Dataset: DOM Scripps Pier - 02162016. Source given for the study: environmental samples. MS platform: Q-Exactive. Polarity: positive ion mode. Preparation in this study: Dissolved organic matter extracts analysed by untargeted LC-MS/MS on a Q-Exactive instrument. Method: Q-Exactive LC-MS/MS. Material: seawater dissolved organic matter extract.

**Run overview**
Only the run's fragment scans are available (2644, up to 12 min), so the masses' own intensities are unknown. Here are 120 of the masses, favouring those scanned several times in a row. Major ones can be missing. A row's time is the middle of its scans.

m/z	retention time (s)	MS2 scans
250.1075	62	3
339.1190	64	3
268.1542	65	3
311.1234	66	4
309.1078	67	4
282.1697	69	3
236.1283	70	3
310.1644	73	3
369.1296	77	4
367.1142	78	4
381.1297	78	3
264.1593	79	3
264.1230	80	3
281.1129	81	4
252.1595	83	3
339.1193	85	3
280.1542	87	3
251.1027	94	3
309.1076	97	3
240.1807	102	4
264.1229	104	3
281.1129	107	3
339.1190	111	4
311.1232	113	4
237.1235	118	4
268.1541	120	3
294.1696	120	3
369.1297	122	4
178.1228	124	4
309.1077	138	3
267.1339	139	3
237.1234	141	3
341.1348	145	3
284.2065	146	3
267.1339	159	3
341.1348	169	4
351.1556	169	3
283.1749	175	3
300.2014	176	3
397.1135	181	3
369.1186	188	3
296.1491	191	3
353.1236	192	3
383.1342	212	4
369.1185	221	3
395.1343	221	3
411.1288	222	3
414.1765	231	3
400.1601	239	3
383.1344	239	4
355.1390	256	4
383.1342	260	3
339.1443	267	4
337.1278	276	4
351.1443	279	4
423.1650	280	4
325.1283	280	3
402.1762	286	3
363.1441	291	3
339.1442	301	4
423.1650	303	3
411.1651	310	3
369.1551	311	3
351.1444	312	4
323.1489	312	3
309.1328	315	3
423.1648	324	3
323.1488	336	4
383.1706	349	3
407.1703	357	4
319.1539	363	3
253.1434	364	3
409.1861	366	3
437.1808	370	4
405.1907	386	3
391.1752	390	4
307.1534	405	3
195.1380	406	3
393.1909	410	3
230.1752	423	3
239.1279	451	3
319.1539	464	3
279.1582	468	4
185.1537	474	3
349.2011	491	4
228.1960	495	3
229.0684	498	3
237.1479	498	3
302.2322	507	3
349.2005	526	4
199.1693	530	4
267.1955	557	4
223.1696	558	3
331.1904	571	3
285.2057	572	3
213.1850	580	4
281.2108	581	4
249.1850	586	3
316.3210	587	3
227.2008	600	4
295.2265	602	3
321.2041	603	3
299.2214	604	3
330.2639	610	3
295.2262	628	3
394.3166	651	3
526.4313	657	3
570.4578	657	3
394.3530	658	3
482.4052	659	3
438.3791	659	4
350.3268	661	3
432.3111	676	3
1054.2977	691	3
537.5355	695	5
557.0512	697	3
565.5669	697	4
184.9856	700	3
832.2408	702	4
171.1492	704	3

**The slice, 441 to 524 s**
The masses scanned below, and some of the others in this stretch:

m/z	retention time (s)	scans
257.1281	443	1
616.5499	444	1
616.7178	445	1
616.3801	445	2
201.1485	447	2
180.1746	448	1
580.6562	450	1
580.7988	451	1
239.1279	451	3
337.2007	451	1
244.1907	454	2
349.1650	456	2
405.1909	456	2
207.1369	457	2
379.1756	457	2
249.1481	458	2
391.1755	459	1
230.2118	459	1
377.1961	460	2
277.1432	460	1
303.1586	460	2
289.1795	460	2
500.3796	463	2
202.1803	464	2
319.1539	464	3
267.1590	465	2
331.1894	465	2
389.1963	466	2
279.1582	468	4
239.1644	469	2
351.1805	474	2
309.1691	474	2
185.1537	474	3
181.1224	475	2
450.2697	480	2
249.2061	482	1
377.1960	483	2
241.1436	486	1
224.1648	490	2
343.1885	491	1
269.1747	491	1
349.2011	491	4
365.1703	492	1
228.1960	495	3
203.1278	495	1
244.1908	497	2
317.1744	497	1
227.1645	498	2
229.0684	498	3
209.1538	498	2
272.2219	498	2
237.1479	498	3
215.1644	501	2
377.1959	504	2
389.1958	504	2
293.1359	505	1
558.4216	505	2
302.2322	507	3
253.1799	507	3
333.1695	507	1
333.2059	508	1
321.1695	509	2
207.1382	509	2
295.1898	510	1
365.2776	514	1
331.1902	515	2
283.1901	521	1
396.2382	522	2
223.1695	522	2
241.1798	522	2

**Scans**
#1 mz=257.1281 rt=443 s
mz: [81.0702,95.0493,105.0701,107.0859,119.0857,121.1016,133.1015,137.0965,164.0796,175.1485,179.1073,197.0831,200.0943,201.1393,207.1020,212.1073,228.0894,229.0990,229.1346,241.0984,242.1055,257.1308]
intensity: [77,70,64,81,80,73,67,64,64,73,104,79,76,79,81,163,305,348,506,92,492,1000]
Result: Losses from the precursor: CO to 229.1346, CH3NO to 212.1073. Fragments with one fitting formula: 137.0965 C9H13O+, 133.1015 C10H13+, 121.1016 C9H13+, 119.0857 C9H11+, 107.0859 C8H11+, 105.0701 C8H9+, 95.0493 C6H7O+, 81.0702 C6H9+. No formula scored well. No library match.

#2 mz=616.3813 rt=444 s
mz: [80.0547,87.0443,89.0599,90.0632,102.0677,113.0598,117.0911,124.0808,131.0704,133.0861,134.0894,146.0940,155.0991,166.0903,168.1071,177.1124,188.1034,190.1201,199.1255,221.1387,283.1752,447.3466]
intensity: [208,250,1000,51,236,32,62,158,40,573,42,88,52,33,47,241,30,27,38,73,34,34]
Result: Fragments with one fitting formula: 133.0861 C6H13O3+, 117.0911 C6H13O2+, 89.0599 C4H9O2+, 87.0443 C4H7O2+. Often a marker: 133.0861 (polyethylene glycol unit), 89.0599 (polyethylene glycol unit); isomers are possible. No formula scored well. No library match.

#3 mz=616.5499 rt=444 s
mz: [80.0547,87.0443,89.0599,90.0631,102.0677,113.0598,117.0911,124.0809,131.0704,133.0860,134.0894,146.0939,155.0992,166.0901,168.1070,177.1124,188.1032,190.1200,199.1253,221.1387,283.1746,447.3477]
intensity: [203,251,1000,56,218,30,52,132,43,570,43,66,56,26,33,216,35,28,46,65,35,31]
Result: Fragments with one fitting formula: 133.0860 C6H13O3+, 117.0911 C6H13O2+, 89.0599 C4H9O2+, 87.0443 C4H7O2+. Often a marker: 133.0860 (polyethylene glycol unit), 89.0599 (polyethylene glycol unit); isomers are possible. No formula scored well. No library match.

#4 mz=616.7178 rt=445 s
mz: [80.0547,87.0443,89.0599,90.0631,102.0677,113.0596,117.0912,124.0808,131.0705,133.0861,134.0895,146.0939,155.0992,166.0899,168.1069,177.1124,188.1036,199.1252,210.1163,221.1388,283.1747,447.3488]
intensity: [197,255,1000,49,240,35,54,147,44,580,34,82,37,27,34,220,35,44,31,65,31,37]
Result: Fragments with one fitting formula: 133.0861 C6H13O3+, 117.0912 C6H13O2+, 89.0599 C4H9O2+, 87.0443 C4H7O2+. Often a marker: 133.0861 (polyethylene glycol unit), 89.0599 (polyethylene glycol unit); isomers are possible. No formula scored well. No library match.

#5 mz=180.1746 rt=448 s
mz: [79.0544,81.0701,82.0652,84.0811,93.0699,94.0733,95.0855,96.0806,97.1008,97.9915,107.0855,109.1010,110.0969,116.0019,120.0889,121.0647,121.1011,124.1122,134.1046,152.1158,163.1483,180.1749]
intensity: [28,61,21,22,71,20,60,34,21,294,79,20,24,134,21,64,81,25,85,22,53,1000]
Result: Composition C12H22N+; not identified further. Possibly formed in the source.

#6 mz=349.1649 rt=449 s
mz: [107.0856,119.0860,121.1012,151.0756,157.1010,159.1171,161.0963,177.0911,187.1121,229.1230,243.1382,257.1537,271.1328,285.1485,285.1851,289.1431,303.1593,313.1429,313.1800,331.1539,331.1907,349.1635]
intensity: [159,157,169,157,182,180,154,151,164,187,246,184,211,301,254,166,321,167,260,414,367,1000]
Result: Likely formula C19H24O6 ([M+H]+, ion C19H25O6+).
Peak formulas, by exact mass:
107.0856: C8H11+
119.0860: C9H11+
121.1012: C9H13+
151.0756: C9H11O2+
157.1010: C12H13+
159.1171: C12H15+
161.0963: C11H13O+
177.0911: C11H13O2+
187.1121: C13H15O+
229.1230: C15H17O2+
243.1382: C16H19O2+
257.1537: C17H21O2+ (loss of C2H4O4)
271.1328: C17H19O3+ (loss of C2H6O3)
285.1485: C18H21O3+ (loss of CH2O2 + H2O)
289.1431: C17H21O4+ (loss of C2H4O2)
303.1593: C18H23O4+ (loss of CH2O2)
313.1429: C19H21O4+ (loss of 2 H2O)
331.1539: C19H23O5+ (loss of H2O)
349.1635: C19H25O6+ (precursor)

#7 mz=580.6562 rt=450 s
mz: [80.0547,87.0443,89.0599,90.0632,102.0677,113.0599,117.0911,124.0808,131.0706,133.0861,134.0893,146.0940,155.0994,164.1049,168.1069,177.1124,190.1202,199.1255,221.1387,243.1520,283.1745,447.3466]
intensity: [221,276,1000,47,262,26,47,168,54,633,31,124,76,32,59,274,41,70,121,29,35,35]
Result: Fragments with one fitting formula: 133.0861 C6H13O3+, 131.0706 C6H11O3+, 89.0599 C4H9O2+, 87.0443 C4H7O2+. Often a marker: 133.0861 (polyethylene glycol unit), 89.0599 (polyethylene glycol unit); isomers are possible. No formula scored well. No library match.

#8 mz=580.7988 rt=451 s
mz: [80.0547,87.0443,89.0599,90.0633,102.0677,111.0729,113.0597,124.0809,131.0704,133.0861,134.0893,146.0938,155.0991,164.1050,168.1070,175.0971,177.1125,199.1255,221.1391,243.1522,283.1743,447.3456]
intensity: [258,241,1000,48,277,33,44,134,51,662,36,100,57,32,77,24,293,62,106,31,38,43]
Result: Fragments with one fitting formula: 133.0861 C6H13O3+, 131.0704 C6H11O3+, 89.0599 C4H9O2+, 87.0443 C4H7O2+. Often a marker: 133.0861 (polyethylene glycol unit), 89.0599 (polyethylene glycol unit); isomers are possible. No formula scored well. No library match.

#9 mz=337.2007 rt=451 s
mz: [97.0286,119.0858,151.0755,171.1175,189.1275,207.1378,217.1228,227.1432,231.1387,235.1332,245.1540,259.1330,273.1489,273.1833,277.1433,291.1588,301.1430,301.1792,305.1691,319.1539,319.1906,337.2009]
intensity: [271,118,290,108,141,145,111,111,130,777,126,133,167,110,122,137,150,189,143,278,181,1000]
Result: Likely formula C19H28O5 ([M+H]+, ion C19H29O5+).
Peak formulas, by exact mass:
97.0286: C5H5O2+
119.0858: C9H11+
151.0755: C9H11O2+
171.1175: C13H15+
189.1275: C13H17O+
207.1378: C13H19O2+
217.1228: C14H17O2+
227.1432: C16H19O+
231.1387: C15H19O2+
235.1332: C14H19O3+
245.1540: C16H21O2+ (loss of C3H8O3)
259.1330: C16H19O3+
273.1489: C17H21O3+
277.1433: C16H21O4+ (loss of C3H8O)
291.1588: C17H23O4+ (loss of C2H6O)
301.1792: C19H25O3+ (loss of 2 H2O)
319.1906: C19H27O4+ (loss of H2O)
337.2009: C19H29O5+ (precursor)

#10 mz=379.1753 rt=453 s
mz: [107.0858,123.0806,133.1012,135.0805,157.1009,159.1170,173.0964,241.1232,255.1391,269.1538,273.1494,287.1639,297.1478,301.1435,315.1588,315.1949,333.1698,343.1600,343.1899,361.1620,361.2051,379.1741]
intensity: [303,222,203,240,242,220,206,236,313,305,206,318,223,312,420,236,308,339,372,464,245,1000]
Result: Likely formula C20H26O7 ([M+H]+, ion C20H27O7+).
Peak formulas, by exact mass:
107.0858: C8H11+
123.0806: C8H11O+
133.1012: C10H13+
135.0805: C9H11O+
157.1009: C12H13+
159.1170: C12H15+
173.0964: C12H13O+
241.1232: C16H17O2+
255.1391: C17H19O2+
269.1538: C18H21O2+
273.1494: C17H21O3+
287.1639: C18H23O3+ (loss of C2H4O4)
297.1478: C19H21O3+
301.1435: C18H21O4+ (loss of C2H6O3)
315.1588: C19H23O4+ (loss of CH2O2 + H2O)
333.1698: C19H25O5+ (loss of CH2O2)
379.1741: C20H27O7+ (precursor)

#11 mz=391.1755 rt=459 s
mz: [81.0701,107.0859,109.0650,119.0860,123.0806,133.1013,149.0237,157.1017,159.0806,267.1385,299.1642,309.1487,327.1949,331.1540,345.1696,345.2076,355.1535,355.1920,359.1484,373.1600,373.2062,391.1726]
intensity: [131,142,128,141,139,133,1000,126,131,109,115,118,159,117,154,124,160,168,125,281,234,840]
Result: Losses from the precursor: CH4O to 359.1484, CH2O2 to 345.1696, C2H4O2 to 331.1540. Candidate ion formulas, none certain: C21H27O7+ 0.87. The first would be C21H26O7 as [M+H]+. If C21H27O7+: peaks explained: 359.1484 C20H23O6+, 355.1535 C21H23O5+, 345.1696 C20H25O5+, 331.1540 C19H23O5+, 309.1487 C20H21O3+, 299.1642 C19H23O3+, 267.1385 C18H19O2+, 159.0806 C11H11O+, 157.1017 C12H13+, 149.0237 C8H5O3+, 133.1013 C10H13+, 123.0806 C8H11O+, 119.0860 C9H11+, 109.0650 C7H9O+, 107.0859 C8H11+, 81.0701 C6H9+. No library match.

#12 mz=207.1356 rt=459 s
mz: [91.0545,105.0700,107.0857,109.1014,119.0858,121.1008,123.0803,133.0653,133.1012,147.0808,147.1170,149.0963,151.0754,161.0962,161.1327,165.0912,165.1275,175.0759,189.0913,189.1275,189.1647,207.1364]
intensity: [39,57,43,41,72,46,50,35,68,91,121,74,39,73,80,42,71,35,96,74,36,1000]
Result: Likely formula C11H20O2 ([M+Na]+, ion C11H20NaO2+). This ion alone may not settle the call.
Peak formulas, by exact mass:
91.0545: C7H7+
105.0700: C8H9+
107.0857: C8H11+
109.1014: C8H13+ (loss of C3H7NaO2)
119.0858: C9H11+
121.1008: C9H13+
123.0803: C8H11O+
133.1012: C10H13+
147.1170: C11H15+
165.1275: C11H17O+
207.1364: C11H20NaO2+ (precursor)

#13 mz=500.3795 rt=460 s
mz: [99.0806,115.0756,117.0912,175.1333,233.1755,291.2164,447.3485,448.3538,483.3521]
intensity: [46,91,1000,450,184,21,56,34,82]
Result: Likely PPG (8), CC(O)COC(C)COC(C)COC(C)COC(C)COC(C)COC(C)COC(C)CO (C24H50O9, [M+NH4]+). Class: Organooxygen compounds.
Ranked candidates for C24H50O9 [M+NH4]+:
0.76 PPG (8), CC(O)COC(C)COC(C)COC(C)COC(C)COC(C)COC(C)COC(C)CO
0.05 OCCCOCCCOCCCOCCCOCCCOCCCOCCCOCCCO
0.04 CC(O)COC(C)COC(C)COC(C)COCC(C)OCC(C)OCC(C)OCC(C)O
0.15 something else
Peak formulas, by exact mass:
99.0806: C6H11O+
115.0756: C6H11O2+
117.0912: C6H13O2+
175.1333: C9H19O3+
233.1755: C12H25O4+
483.3521: C24H51O9+ (loss of NH3)

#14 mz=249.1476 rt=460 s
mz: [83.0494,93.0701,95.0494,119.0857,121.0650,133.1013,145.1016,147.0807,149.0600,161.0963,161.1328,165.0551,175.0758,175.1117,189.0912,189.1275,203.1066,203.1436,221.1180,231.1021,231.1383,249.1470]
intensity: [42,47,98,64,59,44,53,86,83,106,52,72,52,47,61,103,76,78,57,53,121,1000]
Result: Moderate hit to parthenolide, C=C1C(=O)OC2C1CCC(C)=CCCC1(C)OC21; C15H20O3 as [M+H]+. The formula is firmer than the structure. Ambiguous: Damsin (C=C1C(=O)OC2C1CCC(C)C1CCC(=O)C12C) fits too.
Peak formulas, by exact mass:
93.0701: C7H9+
119.0857: C9H11+
121.0650: C8H9O+
133.1013: C10H13+
145.1016: C11H13+
147.0807: C10H11O+
161.0963: C11H13O+ (loss of C4H8O2)
161.1328: C12H17+ (loss of C3H4O3)
175.0758: C11H11O2+ (loss of C4H10O)
175.1117: C12H15O+ (loss of C3H6O2)
189.0912: C12H13O2+ (loss of C3H8O)
189.1275: C13H17O+ (loss of C2H4O2)
203.1066: C13H15O2+ (loss of C2H6O)
203.1436: C14H19O+ (loss of CH2O2)
231.1383: C15H19O2+ (loss of H2O)
249.1470: C15H21O3+ (precursor)

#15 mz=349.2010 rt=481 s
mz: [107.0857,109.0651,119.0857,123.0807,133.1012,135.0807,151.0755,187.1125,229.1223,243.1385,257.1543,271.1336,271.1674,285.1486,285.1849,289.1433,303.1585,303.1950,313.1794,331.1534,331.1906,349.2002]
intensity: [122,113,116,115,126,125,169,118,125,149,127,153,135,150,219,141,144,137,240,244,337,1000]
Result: Likely formula C20H28O5 ([M+H]+, ion C20H29O5+).
Peak formulas, by exact mass:
107.0857: C8H11+
109.0651: C7H9O+
119.0857: C9H11+
123.0807: C8H11O+
133.1012: C10H13+
135.0807: C9H11O+
151.0755: C9H11O2+
187.1125: C13H15O+
229.1223: C15H17O2+
243.1385: C16H19O2+
257.1543: C17H21O2+ (loss of C3H8O3)
271.1336: C17H19O3+
285.1486: C18H21O3+
285.1849: C19H25O2+ (loss of CH2O2 + H2O)
289.1433: C17H21O4+ (loss of C3H8O)
303.1585: C18H23O4+ (loss of C2H6O)
303.1950: C19H27O3+ (loss of CH2O2)
313.1794: C20H25O3+ (loss of 2 H2O)
331.1906: C20H27O4+ (loss of H2O)
349.2002: C20H29O5+ (precursor)

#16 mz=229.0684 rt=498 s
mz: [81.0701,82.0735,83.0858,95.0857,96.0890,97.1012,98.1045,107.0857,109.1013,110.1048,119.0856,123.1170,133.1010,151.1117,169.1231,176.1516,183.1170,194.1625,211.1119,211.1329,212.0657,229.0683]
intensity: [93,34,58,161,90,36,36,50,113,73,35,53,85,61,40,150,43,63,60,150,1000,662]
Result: Tentative composition C14H13OS+.
Peak formulas, by exact mass:
81.0701: C6H9+
212.0657: C14H12S+•
229.0683: C14H13OS+ (precursor)

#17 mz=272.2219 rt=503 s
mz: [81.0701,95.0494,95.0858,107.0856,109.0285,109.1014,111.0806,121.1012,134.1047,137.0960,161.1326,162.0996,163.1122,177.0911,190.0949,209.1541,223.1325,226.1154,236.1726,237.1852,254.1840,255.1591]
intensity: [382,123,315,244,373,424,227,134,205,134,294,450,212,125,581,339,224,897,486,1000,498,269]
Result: Likely formula C15H26O3 ([M+NH4]+, ion C15H30NO3+).

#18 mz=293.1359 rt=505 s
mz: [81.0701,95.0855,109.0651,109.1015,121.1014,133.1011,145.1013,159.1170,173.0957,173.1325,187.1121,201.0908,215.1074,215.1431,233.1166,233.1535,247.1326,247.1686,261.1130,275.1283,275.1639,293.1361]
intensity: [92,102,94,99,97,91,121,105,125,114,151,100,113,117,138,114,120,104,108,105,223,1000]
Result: Composition C14H22NaO5+; not identified further. This ion alone may not settle the call.
Peak formulas, by exact mass:
81.0701: C6H9+
95.0855: C7H11+
109.0651: C7H9O+
109.1015: C8H13+
121.1014: C9H13+
133.1011: C10H13+
145.1013: C11H13+
159.1170: C12H15+
173.0957: C12H13O+
173.1325: C13H17+
187.1121: C13H15O+
201.0908: C13H13O2+
215.1074: C14H15O2+
233.1166: C14H17O3+
293.1361: C14H22NaO5+ (precursor)

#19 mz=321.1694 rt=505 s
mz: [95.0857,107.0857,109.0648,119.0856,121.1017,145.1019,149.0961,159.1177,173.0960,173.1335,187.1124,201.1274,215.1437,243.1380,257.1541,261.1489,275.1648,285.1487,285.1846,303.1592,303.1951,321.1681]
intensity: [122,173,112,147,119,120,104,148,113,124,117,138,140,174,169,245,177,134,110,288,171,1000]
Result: Likely formula C18H24O5 ([M+H]+, ion C18H25O5+).
Peak formulas, by exact mass:
95.0857: C7H11+
107.0857: C8H11+
109.0648: C7H9O+
119.0856: C9H11+
121.1017: C9H13+
145.1019: C11H13+
149.0961: C10H13O+
159.1177: C12H15+
173.0960: C12H13O+
173.1335: C13H17+
187.1124: C13H15O+
201.1274: C14H17O+
215.1437: C15H19O+
243.1380: C16H19O2+ (loss of C2H6O3)
257.1541: C17H21O2+ (loss of CH2O2 + H2O)
261.1489: C16H21O3+ (loss of C2H4O2)
275.1648: C17H23O3+ (loss of CH2O2)
285.1487: C18H21O3+ (loss of 2 H2O)
303.1592: C18H23O4+ (loss of H2O)
321.1681: C18H25O5+ (precursor)

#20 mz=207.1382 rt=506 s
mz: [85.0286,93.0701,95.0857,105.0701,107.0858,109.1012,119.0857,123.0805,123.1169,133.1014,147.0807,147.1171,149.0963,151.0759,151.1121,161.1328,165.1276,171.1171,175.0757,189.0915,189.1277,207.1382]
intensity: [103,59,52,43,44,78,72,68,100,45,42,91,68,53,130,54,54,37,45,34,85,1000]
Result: Composition C13H19O2+; not identified further.
Peak formulas, by exact mass:
85.0286: C4H5O2+
93.0701: C7H9+
95.0857: C7H11+
105.0701: C8H9+
107.0858: C8H11+
109.1012: C8H13+ (loss of C5H6O2)
119.0857: C9H11+ (loss of C4H8O2)
123.0805: C8H11O+ (loss of C5H8O)
123.1169: C9H15+ (loss of C4H4O2)
133.1014: C10H13+ (loss of C3H6O2)
147.0807: C10H11O+ (loss of C3H8O)
147.1171: C11H15+ (loss of C2H4O2)
149.0963: C10H13O+ (loss of C3H6O)
151.0759: C9H11O2+ (loss of C4H8)
151.1121: C10H15O+ (loss of C3H4O)
161.1328: C12H17+ (loss of CH2O2)
165.1276: C11H17O+ (loss of C2H2O)
171.1171: C13H15+ (loss of 2 H2O)
189.1277: C13H17O+ (loss of H2O)
207.1382: C13H19O2+ (precursor)

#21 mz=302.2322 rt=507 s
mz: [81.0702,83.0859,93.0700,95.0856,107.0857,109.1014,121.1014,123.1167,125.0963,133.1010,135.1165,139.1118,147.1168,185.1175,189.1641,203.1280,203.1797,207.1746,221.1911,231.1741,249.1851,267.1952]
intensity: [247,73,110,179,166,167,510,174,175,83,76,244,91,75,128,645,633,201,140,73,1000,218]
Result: Likely formula C16H28O4 ([M+NH4]+, ion C16H32NO4+).
Peak formulas, by exact mass:
81.0702: C6H9+
83.0859: C6H11+
93.0700: C7H9+
95.0856: C7H11+
107.0857: C8H11+
109.1014: C8H13+
121.1014: C9H13+
123.1167: C9H15+
125.0963: C8H13O+
133.1010: C10H13+
135.1165: C10H15+
139.1118: C9H15O+
147.1168: C11H15+
185.1175: C10H17O3+
189.1641: C14H21+
203.1280: C10H19O4+ (loss of C6H13N)
203.1797: C15H23+
207.1746: C14H23O+
221.1911: C15H25O+
231.1741: C16H23O+
249.1851: C16H25O2+ (loss of 2 H2O + NH3)
267.1952: C16H27O3+ (loss of H2O + NH3)

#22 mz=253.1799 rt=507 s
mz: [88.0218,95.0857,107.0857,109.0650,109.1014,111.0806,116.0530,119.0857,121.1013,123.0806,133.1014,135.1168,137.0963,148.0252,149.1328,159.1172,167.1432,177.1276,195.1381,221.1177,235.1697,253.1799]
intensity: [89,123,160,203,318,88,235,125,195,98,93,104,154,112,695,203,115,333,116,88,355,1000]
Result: Composition C15H25O3+; not identified further.
Peak formulas, by exact mass:
95.0857: C7H11+
107.0857: C8H11+
109.0650: C7H9O+
109.1014: C8H13+
111.0806: C7H11O+
119.0857: C9H11+
121.1013: C9H13+
123.0806: C8H11O+
133.1014: C10H13+
135.1168: C10H15+
137.0963: C9H13O+
149.1328: C11H17+
159.1172: C12H15+
167.1432: C11H19O+ (loss of C4H6O2)
177.1276: C12H17O+ (loss of C3H8O2)
195.1381: C12H19O2+ (loss of C3H6O)
235.1697: C15H23O2+ (loss of H2O)
253.1799: C15H25O3+ (precursor)

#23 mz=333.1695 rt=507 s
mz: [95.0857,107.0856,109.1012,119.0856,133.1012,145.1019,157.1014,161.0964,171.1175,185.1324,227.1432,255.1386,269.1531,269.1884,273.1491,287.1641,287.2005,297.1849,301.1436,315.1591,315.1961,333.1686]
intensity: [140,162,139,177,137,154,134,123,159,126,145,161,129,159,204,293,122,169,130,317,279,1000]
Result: Composition C19H25O5+; not identified further.
Peak formulas, by exact mass:
95.0857: C7H11+
107.0856: C8H11+
109.1012: C8H13+
119.0856: C9H11+
133.1012: C10H13+
145.1019: C11H13+
157.1014: C12H13+
161.0964: C11H13O+
171.1175: C13H15+
185.1324: C14H17+
227.1432: C16H19O+
255.1386: C17H19O2+ (loss of C2H6O3)
269.1531: C18H21O2+ (loss of CH2O2 + H2O)
273.1491: C17H21O3+ (loss of C2H4O2)
287.1641: C18H23O3+ (loss of CH2O2)
301.1436: C18H21O4+ (loss of CH4O)
315.1591: C19H23O4+ (loss of H2O)
333.1686: C19H25O5+ (precursor)

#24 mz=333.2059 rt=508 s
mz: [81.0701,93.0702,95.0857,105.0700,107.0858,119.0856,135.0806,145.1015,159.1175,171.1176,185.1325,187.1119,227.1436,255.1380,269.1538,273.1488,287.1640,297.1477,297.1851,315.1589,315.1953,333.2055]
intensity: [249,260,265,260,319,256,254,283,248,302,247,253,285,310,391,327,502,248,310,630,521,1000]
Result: Composition C20H29O4+; not identified further.
Peak formulas, by exact mass:
81.0701: C6H9+
93.0702: C7H9+
95.0857: C7H11+
105.0700: C8H9+
107.0858: C8H11+
119.0856: C9H11+
135.0806: C9H11O+
145.1015: C11H13+
159.1175: C12H15+
171.1176: C13H15+
185.1325: C14H17+
187.1119: C13H15O+
227.1436: C16H19O+
255.1380: C17H19O2+
269.1538: C18H21O2+
273.1488: C17H21O3+ (loss of C3H8O)
287.1640: C18H23O3+ (loss of C2H6O)
297.1851: C20H25O2+ (loss of 2 H2O)
315.1953: C20H27O3+ (loss of H2O)
333.2055: C20H29O4+ (precursor)

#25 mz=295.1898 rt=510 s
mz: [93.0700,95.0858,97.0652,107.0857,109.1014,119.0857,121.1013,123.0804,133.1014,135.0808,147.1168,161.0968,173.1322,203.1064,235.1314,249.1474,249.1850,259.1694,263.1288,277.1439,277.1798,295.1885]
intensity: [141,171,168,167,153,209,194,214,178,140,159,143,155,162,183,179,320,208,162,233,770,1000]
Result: Losses from the precursor: H2O to 277.1798, 2 H2O to 259.1694, CH2O2 to 249.1850, C2H6O to 249.1474. Fragments with one fitting formula: 173.1322 C13H17+, 147.1168 C11H15+, 135.0808 C9H11O+, 133.1014 C10H13+, 123.0804 C8H11O+, 121.1013 C9H13+, 119.0857 C9H11+, 109.1014 C8H13+, 107.0857 C8H11+, 97.0652 C6H9O+, 95.0858 C7H11+, 93.0700 C7H9+. No formula scored well. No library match.

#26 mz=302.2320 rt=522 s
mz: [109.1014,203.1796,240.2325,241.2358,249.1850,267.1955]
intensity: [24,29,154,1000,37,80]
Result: Tentative composition C16H32NO4+. The call may need more than this one scan. Some main peaks are unassigned, so the spectrum may be mixed.

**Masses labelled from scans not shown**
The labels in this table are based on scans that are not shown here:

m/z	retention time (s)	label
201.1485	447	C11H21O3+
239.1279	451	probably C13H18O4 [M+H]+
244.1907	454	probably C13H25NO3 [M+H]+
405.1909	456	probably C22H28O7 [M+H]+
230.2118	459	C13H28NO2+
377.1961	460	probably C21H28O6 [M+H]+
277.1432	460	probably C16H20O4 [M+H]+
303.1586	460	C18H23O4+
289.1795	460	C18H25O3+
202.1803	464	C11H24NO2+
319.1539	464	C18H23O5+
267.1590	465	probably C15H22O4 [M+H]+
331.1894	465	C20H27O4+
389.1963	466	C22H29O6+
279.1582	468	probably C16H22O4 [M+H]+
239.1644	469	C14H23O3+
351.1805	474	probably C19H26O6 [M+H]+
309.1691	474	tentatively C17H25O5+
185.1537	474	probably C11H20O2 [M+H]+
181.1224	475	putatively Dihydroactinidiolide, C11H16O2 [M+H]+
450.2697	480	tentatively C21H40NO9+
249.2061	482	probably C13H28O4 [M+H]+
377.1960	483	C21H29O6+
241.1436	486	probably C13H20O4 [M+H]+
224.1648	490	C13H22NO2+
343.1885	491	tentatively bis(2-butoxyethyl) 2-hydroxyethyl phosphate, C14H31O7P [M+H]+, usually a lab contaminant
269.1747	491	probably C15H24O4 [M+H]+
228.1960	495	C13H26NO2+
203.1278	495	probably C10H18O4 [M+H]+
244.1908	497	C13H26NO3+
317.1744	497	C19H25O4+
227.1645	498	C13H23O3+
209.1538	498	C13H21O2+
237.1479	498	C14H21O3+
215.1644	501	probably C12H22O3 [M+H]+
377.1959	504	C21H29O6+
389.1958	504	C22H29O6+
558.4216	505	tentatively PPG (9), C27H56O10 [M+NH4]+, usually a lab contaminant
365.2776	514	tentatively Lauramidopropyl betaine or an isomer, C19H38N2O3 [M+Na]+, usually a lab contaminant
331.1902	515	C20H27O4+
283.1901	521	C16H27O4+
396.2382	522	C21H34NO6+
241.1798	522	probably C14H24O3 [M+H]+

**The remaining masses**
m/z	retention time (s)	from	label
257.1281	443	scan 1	unknown
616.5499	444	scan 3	unknown
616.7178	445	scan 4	unknown
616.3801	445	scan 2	unknown
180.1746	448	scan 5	probably C12H22N+
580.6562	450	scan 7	unknown
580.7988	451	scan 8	unknown
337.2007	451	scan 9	probably C19H28O5 [M+H]+
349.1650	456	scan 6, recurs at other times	probably C19H24O6 [M+H]+ (perhaps background, or a peak's tail)
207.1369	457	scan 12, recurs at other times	probably C11H20O2 [M+Na]+ (perhaps background, or a peak's tail)
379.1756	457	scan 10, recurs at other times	probably C20H26O7 [M+H]+ (perhaps background, or a peak's tail)
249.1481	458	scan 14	tentatively parthenolide or an isomer, C15H20O3 [M+H]+
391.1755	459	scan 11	unknown
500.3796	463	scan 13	likely PPG (8), C24H50O9 [M+NH4]+, usually a lab contaminant
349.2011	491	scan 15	probably C20H28O5 [M+H]+
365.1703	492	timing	probably [M+Na]+ of the molecule that gives 343.1885 (tentatively bis(2-butoxyethyl) 2-hydroxyethyl phosphate), usually a lab contaminant
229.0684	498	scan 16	tentatively C14H13OS+
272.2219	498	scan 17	probably C15H26O3 [M+NH4]+
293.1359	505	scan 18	probably C14H22NaO5+
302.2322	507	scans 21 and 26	probably C16H28O4 [M+NH4]+
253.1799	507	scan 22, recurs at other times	C15H25O3+ (perhaps background, or a peak's tail)
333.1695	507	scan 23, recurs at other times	C19H25O5+ (perhaps background, or a peak's tail)
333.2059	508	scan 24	C20H29O4+
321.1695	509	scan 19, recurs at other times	probably C18H24O5 [M+H]+ (perhaps background, or a peak's tail)
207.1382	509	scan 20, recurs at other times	C13H19O2+ (perhaps background, or a peak's tail)
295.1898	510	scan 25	unknown
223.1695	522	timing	probably [M+H-H2O]+ of the molecule that gives 241.1798 (C14H24O3)

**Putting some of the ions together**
- At 491 s, 2 masses probably come from one molecule, tentatively bis(2-butoxyethyl) 2-hydroxyethyl phosphate (C14H31O7P), usually a lab contaminant: 343.1885 [M+H]+ and 365.1703 [M+Na]+.
- At 522 s, 2 masses probably come from one molecule, C14H24O3: 241.1798 [M+H]+ and 223.1695 [M+H-H2O]+.